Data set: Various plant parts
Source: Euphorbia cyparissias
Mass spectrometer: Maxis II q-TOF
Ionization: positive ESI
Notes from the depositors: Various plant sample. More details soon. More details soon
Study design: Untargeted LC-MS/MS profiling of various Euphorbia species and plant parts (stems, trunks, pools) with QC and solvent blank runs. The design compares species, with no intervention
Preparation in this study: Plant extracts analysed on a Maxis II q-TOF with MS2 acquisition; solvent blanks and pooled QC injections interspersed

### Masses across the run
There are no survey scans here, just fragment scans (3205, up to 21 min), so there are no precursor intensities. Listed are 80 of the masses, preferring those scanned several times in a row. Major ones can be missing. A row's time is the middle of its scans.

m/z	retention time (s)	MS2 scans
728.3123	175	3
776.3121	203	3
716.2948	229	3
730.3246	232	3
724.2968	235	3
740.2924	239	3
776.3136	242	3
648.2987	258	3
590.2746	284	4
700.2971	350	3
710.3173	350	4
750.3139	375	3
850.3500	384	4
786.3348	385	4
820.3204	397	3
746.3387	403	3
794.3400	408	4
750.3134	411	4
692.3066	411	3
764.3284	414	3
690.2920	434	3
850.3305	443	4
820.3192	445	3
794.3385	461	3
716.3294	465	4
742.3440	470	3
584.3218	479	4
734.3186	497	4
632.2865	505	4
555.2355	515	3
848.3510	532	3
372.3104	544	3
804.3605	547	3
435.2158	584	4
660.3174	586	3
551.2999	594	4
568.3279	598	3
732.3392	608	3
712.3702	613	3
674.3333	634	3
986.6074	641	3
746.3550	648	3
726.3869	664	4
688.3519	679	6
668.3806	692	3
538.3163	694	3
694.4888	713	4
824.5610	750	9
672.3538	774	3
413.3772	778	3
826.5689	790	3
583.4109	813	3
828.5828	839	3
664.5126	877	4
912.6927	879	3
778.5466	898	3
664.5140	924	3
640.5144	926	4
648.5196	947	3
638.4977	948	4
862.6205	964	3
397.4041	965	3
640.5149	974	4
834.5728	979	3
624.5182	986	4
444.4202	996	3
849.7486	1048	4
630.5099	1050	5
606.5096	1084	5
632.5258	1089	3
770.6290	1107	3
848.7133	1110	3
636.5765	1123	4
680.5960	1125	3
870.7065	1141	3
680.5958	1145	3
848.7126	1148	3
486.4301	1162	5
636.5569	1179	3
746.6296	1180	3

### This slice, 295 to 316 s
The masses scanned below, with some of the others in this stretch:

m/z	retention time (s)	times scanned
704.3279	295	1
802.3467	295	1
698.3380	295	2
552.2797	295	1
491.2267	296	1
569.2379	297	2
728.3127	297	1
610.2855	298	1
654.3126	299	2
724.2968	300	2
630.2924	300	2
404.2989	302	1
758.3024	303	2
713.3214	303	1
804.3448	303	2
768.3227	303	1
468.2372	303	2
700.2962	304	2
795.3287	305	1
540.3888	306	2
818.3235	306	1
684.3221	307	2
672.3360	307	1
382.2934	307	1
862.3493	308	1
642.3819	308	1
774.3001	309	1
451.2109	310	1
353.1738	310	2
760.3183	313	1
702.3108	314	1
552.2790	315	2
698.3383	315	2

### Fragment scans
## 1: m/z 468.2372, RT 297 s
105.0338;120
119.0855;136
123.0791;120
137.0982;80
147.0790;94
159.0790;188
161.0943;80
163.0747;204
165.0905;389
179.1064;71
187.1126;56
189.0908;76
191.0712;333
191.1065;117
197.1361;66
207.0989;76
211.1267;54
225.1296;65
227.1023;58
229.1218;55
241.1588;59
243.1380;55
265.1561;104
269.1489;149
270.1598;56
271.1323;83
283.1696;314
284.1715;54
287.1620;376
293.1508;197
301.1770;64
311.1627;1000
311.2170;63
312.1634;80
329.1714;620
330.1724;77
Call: Likely formula C27H30O6 ([M+NH4]+, ion C27H34NO6+).
Assigned peaks: 105.0338 C7H5O+; 119.0855 C9H11+; 163.0747 C10H11O2+; 165.0905 C10H13O2+; 179.1064 C11H15O2+; 187.1126 C13H15O+; 189.0908 C12H13O2+; 191.0712 C11H11O3+; 191.1065 C12H15O2+; 229.1218 C15H17O2+; 241.1588 C17H21O+; 243.1380 C16H19O2+; 271.1323 C17H19O3+; 283.1696 C19H23O2+; 287.1620 C18H23O3+; 311.1627 C20H23O3+

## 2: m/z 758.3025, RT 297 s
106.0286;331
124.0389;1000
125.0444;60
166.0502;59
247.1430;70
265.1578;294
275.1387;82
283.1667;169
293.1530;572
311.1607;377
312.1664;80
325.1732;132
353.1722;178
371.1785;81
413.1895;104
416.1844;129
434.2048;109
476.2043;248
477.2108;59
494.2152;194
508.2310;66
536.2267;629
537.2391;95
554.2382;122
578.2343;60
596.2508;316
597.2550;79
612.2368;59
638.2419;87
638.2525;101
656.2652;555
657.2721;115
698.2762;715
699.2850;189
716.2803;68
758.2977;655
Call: Likely formula C38H47NO15 ([M+H]+, ion C38H48NO15+).
Assigned peaks: 106.0286 C6H4NO+; 124.0389 C6H6NO2+; 166.0502 C8H8NO3+; 265.1578 C19H21O+; 293.1530 C20H21O2+; 353.1722 C22H25O4+; 371.1785 C29H23+; 413.1895 C31H25O+; 416.1844 C26H26NO4+; 434.2048 C19H32NO10+; 477.2108 C25H33O9+; 494.2152 C28H32NO7+; 508.2310 C29H34NO7+; 536.2267 C30H34NO8+; 554.2382 C30H36NO9+; 596.2508 C32H38NO10+; 638.2525 C31H42O14+•; 698.2762 C36H44NO13+ (loss of C2H4O2); 699.2850 C36H45NO13+•; 758.2977 precursor

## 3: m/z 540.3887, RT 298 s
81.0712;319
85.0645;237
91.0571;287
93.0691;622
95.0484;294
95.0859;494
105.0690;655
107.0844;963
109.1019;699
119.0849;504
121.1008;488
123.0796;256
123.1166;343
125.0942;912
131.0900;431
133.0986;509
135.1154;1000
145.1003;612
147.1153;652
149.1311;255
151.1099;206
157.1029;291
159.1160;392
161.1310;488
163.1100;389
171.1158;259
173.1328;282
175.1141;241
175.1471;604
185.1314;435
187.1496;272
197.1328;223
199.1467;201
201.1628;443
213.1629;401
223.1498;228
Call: Likely formula C30H50O7 ([M+NH4]+, ion C30H54NO7+).
Assigned peaks: 85.0645 C5H9O+; 93.0691 C7H9+; 95.0484 C6H7O+; 95.0859 C7H11+; 105.0690 C8H9+; 107.0844 C8H11+; 109.1019 C8H13+; 119.0849 C9H11+; 121.1008 C9H13+; 123.0796 C8H11O+; 123.1166 C9H15+; 145.1003 C11H13+; 159.1160 C12H15+; 171.1158 C13H15+; 173.1328 C13H17+; 175.1471 C13H19+; 185.1314 C14H17+; 197.1328 C15H17+; 199.1467 C15H19+; 201.1628 C15H21+; 213.1629 C16H21+; 223.1498 C17H19+

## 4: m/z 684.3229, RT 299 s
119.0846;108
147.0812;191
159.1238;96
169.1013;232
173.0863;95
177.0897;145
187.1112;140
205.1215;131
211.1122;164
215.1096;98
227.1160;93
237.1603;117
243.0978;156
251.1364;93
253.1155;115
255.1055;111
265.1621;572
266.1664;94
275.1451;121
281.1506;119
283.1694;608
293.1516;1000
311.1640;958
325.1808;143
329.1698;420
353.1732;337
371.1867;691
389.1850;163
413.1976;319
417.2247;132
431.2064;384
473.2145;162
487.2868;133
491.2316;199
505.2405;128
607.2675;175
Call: Ion formula C33H50NO14+; adduct and structure open.
Assigned peaks: 119.0846 C9H11+; 147.0812 C10H11O+; 169.1013 C13H13+; 177.0897 C11H13O2+; 187.1112 C13H15O+; 205.1215 C13H17O2+; 211.1122 C15H15O+; 255.1055 C9H19O8+; 275.1451 C20H19O+; 283.1694 C19H23O2+; 293.1516 C20H21O2+; 311.1640 C20H23O3+; 325.1808 C21H25O3+; 353.1732 C22H25O4+; 371.1867 C22H27O5+; 389.1850 C21H27NO6+•; 413.1976 C24H29O6+; 417.2247 C24H33O6+; 431.2064 C24H31O7+; 473.2145 C26H33O8+; 491.2316 C19H39O14+; 505.2405 C27H37O9+

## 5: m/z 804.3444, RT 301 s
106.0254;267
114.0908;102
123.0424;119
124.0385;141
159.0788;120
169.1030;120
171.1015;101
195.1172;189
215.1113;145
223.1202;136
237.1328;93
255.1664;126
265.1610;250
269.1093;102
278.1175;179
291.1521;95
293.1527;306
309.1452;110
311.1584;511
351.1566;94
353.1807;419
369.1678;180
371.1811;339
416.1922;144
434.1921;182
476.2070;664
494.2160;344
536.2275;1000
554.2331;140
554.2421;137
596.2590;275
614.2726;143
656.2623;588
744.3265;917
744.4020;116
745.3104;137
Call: Likely formula C40H53NO16 ([M+H]+, ion C40H54NO16+).
Assigned peaks: 114.0908 C6H12NO+; 124.0385 C6H6NO2+; 171.1015 C9H15O3+; 195.1172 C15H15+; 223.1202 C12H17NO3+•; 237.1328 C10H21O6+; 278.1175 C18H16NO2+; 293.1527 C20H21O2+; 351.1566 C22H23O4+; 353.1807 C15H29O9+; 369.1678 C22H25O5+; 371.1811 C29H23+; 416.1922 C19H30NO9+; 434.1921 C33H24N+; 476.2070 C28H30NO6+; 494.2160 C28H32NO7+; 536.2275 C30H34NO8+; 554.2331 C27H38O12+•; 596.2590 C25H42NO15+; 614.2726 C33H42O11+•; 744.3265 C38H50NO14+ (loss of C2H4O2); 745.3104 C38H49O15+ (loss of C2H5NO)

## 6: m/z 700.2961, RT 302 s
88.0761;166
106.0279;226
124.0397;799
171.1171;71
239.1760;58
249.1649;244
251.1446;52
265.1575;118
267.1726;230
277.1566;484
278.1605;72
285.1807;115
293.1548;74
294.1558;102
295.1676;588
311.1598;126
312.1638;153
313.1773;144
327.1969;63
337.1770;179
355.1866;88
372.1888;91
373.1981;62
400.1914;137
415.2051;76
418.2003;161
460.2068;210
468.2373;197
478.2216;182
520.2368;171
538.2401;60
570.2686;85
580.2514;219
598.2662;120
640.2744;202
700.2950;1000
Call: Ion formula probably C36H46NO13+.
Assigned peaks: 88.0761 C4H10NO+; 106.0279 C6H4NO+; 124.0397 C6H6NO2+; 171.1171 C13H15+; 249.1649 C19H21+; 251.1446 C18H19O+; 265.1575 C19H21O+; 267.1726 C19H23O+; 277.1566 C20H21O+; 293.1548 C20H21O2+; 294.1558 C12H24NO7+; 295.1676 C20H23O2+; 312.1638 C12H26NO8+; 313.1773 C20H25O3+; 327.1969 C21H27O3+; 372.1888 C14H30NO10+; 373.1981 C22H29O5+; 400.1914 C26H26NO3+; 418.2003 C26H28NO4+; 460.2068 C25H32O8+•; 468.2373 C27H34NO6+; 478.2216 C28H32NO6+; 570.2686 C31H40NO9+; 598.2662 C32H40NO10+; 640.2744 C34H42NO11+ (loss of C2H4O2); 700.2950 precursor

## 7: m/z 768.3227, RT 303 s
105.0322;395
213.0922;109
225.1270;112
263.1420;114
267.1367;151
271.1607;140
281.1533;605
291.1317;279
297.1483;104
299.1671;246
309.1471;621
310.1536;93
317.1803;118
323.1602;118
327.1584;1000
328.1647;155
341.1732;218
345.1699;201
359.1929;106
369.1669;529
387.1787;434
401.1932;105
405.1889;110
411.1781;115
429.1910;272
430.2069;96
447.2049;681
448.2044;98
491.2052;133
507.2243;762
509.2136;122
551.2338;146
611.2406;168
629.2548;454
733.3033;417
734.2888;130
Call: Ion formula C40H50NO14+; adduct and structure open.
Assigned peaks: 213.0922 C14H13O2+; 225.1270 C16H17O+; 263.1420 C19H19O+; 267.1367 C18H19O2+; 281.1533 C19H21O2+; 297.1483 C19H21O3+; 299.1671 C22H21N+•; 309.1471 C20H21O3+; 327.1584 C20H23O4+; 341.1732 C21H25O4+; 345.1699 C20H25O5+; 359.1929 C14H31O10+; 369.1669 C22H25O5+; 387.1787 C22H27O6+; 405.1889 C22H29O7+; 411.1781 C24H27O6+; 429.1910 C24H29O7+; 430.2069 C20H32NO9+; 448.2044 C16H34NO13+; 491.2052 C29H31O7+; 507.2243 C26H35O10+; 509.2136 C29H33O8+; 551.2338 C24H39O14+; 611.2406 C32H37NO11+•; 629.2548 C33H41O12+; 733.3033 C40H47NO12+•; 734.2888 C40H46O13+•

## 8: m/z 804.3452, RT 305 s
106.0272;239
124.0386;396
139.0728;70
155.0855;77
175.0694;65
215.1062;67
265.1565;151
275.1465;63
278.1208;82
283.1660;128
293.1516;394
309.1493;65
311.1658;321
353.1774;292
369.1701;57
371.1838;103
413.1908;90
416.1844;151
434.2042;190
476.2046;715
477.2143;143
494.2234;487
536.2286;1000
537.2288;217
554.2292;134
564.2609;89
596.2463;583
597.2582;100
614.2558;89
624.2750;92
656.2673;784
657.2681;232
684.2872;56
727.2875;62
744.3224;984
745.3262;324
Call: Likely formula C40H53NO16 ([M+H]+, ion C40H54NO16+).
Assigned peaks: 124.0386 C6H6NO2+; 155.0855 C12H11+; 215.1062 C14H15O2+; 293.1516 C20H21O2+; 309.1493 C20H21O3+; 311.1658 C20H23O3+; 369.1701 C22H25O5+; 371.1838 C22H27O5+; 413.1908 C31H25O+; 416.1844 C26H26NO4+; 434.2042 C19H32NO10+; 476.2046 C28H30NO6+; 494.2234 C21H36NO12+; 536.2286 C30H34NO8+; 537.2288 C27H37O11+; 684.2872 C32H46NO15+; 744.3224 C38H50NO14+ (loss of C2H4O2)

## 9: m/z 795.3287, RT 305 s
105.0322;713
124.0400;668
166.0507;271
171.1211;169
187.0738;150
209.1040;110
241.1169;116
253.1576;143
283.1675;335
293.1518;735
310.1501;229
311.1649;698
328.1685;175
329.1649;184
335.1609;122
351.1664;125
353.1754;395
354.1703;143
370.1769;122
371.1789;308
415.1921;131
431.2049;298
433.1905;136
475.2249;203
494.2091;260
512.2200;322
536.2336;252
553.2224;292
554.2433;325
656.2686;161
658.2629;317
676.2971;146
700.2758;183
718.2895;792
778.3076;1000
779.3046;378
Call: Likely formula C41H47NO14 ([M+NH4]+, ion C41H51N2O14+).
Structure candidates for C41H47NO14 [M+NH4]+, most likely first: Kansuinin e, C=C1C(OC(C)=O)C(OC(=O)c2ccccc2)C(OC(=O)c2cccnc2)C(C)(C)C2OC2C(C)C(=O)C2(OC(C)=O)CC(C)C(OC(C)=O)C2C1OC(C)=O 0.38; other 0.62
Assigned peaks: 105.0322 C7H5O+; 124.0400 C6H6NO2+; 166.0507 C8H8NO3+; 209.1040 C11H15NO3+•; 241.1169 C11H17N2O4+; 253.1576 C18H21O+; 283.1675 C19H23O2+; 310.1501 C12H24NO8+; 311.1649 C20H23O3+; 328.1685 C23H22NO+; 329.1649 C22H21N2O+; 335.1609 C17H23N2O5+; 351.1664 C15H27O9+; 353.1754 C22H25O4+; 354.1703 C21H24NO4+; 370.1769 C22H26O5+•; 536.2336 C23H38NO13+; 554.2433 C23H40NO14+; 656.2686 C34H42NO12+; 658.2629 C37H40NO10+; 676.2971 C34H46NO13+; 700.2758 C39H42NO11+; 718.2895 C39H44NO12+ (loss of C2H7NO2); 778.3076 C41H48NO14+ (loss of NH3); 779.3046 C40H47N2O14+ (loss of CH4)

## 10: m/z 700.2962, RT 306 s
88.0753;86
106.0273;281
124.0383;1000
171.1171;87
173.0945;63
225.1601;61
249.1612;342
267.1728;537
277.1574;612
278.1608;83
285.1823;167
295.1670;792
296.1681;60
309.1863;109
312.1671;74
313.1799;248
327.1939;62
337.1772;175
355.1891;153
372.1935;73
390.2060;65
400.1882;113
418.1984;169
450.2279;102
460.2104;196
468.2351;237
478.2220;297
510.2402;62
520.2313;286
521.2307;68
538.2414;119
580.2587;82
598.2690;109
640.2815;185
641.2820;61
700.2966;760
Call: Ion formula probably C36H46NO13+.
Assigned peaks: 88.0753 C4H10NO+; 124.0383 C6H6NO2+; 171.1171 C13H15+; 267.1728 C19H23O+; 277.1574 C20H21O+; 295.1670 C20H23O2+; 309.1863 C21H25O2+; 312.1671 C12H26NO8+; 313.1799 C20H25O3+; 327.1939 C21H27O3+; 337.1772 C22H25O3+; 355.1891 C22H27O4+; 390.2060 C25H28NO3+; 450.2279 C27H32NO5+; 460.2104 C28H30NO5+; 478.2220 C28H32NO6+; 520.2313 C30H34NO7+; 521.2307 C34H33O5+; 538.2414 C30H36NO8+; 580.2587 C32H38NO9+; 598.2690 C32H40NO10+; 700.2966 precursor

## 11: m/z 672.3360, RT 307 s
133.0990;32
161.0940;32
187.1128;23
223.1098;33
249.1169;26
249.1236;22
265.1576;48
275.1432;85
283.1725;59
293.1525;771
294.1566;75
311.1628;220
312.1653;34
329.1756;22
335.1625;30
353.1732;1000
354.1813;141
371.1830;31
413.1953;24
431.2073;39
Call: Likely formula C36H46O11 ([M+NH4]+, ion C36H50NO11+).
Assigned peaks: 265.1576 C19H21O+; 275.1432 C20H19O+; 293.1525 C20H21O2+; 311.1628 C20H23O3+; 353.1732 C22H25O4+; 354.1813 C22H26O4+•

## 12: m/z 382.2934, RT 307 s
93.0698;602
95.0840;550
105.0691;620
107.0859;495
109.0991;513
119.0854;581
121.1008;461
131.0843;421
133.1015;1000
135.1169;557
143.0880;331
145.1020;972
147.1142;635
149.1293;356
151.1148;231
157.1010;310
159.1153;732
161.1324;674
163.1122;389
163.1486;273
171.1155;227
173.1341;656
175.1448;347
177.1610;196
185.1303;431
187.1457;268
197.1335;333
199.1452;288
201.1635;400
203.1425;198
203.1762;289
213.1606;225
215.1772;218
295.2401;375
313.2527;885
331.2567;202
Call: Ion formula probably C22H40NO4+. This scan alone may not settle the call.

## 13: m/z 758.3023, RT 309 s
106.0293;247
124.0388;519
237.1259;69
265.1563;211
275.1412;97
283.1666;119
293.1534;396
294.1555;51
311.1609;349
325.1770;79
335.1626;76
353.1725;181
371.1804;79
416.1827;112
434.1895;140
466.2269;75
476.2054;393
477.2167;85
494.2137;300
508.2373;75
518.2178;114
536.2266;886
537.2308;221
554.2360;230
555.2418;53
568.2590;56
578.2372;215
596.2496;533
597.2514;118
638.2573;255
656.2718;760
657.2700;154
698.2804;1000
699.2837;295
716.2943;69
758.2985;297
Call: Likely formula C38H47NO15 ([M+H]+, ion C38H48NO15+).
Assigned peaks: 106.0293 C6H4NO+; 124.0388 C6H6NO2+; 237.1259 C17H17O+; 275.1412 C20H19O+; 293.1534 C20H21O2+; 335.1626 C22H23O3+; 353.1725 C22H25O4+; 371.1804 C29H23+; 434.1895 C15H32NO13+; 466.2269 C20H36NO11+; 476.2054 C28H30NO6+; 477.2167 C18H37O14+; 508.2373 C22H38NO12+; 518.2178 C30H32NO7+; 536.2266 C30H34NO8+; 554.2360 C30H36NO9+; 578.2372 C32H36NO9+; 596.2496 C32H38NO10+; 638.2573 C34H40NO11+; 656.2718 C34H42NO12+; 698.2804 C36H44NO13+ (loss of C2H4O2); 716.2943 C36H46NO14+ (loss of C2H2O); 758.2985 precursor

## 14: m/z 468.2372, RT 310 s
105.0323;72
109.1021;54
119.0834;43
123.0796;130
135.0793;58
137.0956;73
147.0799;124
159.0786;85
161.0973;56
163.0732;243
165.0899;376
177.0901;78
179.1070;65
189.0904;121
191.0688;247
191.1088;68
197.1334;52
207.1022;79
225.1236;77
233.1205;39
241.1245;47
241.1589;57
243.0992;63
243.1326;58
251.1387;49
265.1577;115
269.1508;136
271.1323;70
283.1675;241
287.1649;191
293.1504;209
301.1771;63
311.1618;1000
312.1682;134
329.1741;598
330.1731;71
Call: Likely formula C27H30O6 ([M+NH4]+, ion C27H34NO6+).
Assigned peaks: 105.0323 C7H5O+; 109.1021 C8H13+; 123.0796 C8H11O+; 135.0793 C9H11O+; 137.0956 C9H13O+; 147.0799 C10H11O+; 161.0973 C11H13O+; 165.0899 C10H13O2+; 177.0901 C11H13O2+; 179.1070 C11H15O2+; 189.0904 C12H13O2+; 191.0688 C11H11O3+; 197.1334 C15H17+; 207.1022 C12H15O3+; 241.1589 C17H21O+; 265.1577 C19H21O+; 271.1323 C17H19O3+; 283.1675 C19H23O2+; 287.1649 C18H23O3+; 311.1618 C20H23O3+; 329.1741 C20H25O4+

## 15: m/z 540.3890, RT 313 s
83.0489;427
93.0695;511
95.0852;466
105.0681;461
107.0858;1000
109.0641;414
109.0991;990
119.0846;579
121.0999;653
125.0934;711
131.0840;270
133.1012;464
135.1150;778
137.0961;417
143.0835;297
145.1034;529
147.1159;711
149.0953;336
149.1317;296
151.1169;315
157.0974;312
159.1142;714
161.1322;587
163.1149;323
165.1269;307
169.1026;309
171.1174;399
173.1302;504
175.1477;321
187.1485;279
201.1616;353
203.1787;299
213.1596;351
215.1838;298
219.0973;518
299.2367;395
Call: Likely formula C30H50O7 ([M+NH4]+, ion C30H54NO7+).

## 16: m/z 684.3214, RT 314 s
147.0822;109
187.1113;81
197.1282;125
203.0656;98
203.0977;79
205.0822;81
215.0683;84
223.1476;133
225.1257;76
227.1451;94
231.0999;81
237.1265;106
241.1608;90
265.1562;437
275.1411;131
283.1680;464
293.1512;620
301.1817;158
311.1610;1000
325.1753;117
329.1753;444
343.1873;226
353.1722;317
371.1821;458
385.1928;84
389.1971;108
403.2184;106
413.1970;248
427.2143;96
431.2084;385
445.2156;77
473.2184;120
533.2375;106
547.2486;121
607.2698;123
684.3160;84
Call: Likely formula C33H46O14 ([M+NH4]+, ion C33H50NO14+).
Assigned peaks: 187.1113 C13H15O+; 223.1476 C17H19+; 225.1257 C16H17O+; 231.0999 C14H15O3+; 237.1265 C17H17O+; 275.1411 C20H19O+; 283.1680 C19H23O2+; 301.1817 C19H25O3+; 329.1753 C20H25O4+; 353.1722 C22H25O4+; 371.1821 C29H23+; 389.1971 C22H29O6+; 403.2184 C16H35O11+; 413.1970 C24H29O6+; 431.2084 C24H31O7+; 473.2184 C26H33O8+; 533.2375 C28H37O10+; 684.3160 precursor

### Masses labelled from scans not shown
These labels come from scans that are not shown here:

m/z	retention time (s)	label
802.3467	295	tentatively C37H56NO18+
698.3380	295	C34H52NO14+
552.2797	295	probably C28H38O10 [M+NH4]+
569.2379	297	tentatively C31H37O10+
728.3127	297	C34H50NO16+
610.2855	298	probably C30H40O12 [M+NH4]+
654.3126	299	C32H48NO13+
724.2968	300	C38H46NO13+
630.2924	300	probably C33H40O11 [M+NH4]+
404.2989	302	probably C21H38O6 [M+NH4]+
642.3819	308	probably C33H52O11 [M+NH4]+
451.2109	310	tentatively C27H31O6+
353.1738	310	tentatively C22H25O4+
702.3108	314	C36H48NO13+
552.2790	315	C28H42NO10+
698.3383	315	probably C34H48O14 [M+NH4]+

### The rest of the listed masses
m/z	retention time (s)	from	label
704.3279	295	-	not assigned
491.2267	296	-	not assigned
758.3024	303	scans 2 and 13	probably C38H47NO15 [M+H]+
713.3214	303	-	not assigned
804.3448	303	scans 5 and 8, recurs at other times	probably C40H53NO16 [M+H]+ (perhaps background, or a peak's tail)
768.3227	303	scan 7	C40H50NO14+
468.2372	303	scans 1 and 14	probably C27H30O6 [M+NH4]+
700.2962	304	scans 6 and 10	tentatively C36H46NO13+
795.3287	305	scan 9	probably C41H47NO14 [M+NH4]+
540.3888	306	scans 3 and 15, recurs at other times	probably C30H50O7 [M+NH4]+ (perhaps background, or a peak's tail)
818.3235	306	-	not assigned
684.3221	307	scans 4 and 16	probably C33H46O14 [M+NH4]+
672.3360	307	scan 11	probably C36H46O11 [M+NH4]+
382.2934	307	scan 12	tentatively C22H40NO4+
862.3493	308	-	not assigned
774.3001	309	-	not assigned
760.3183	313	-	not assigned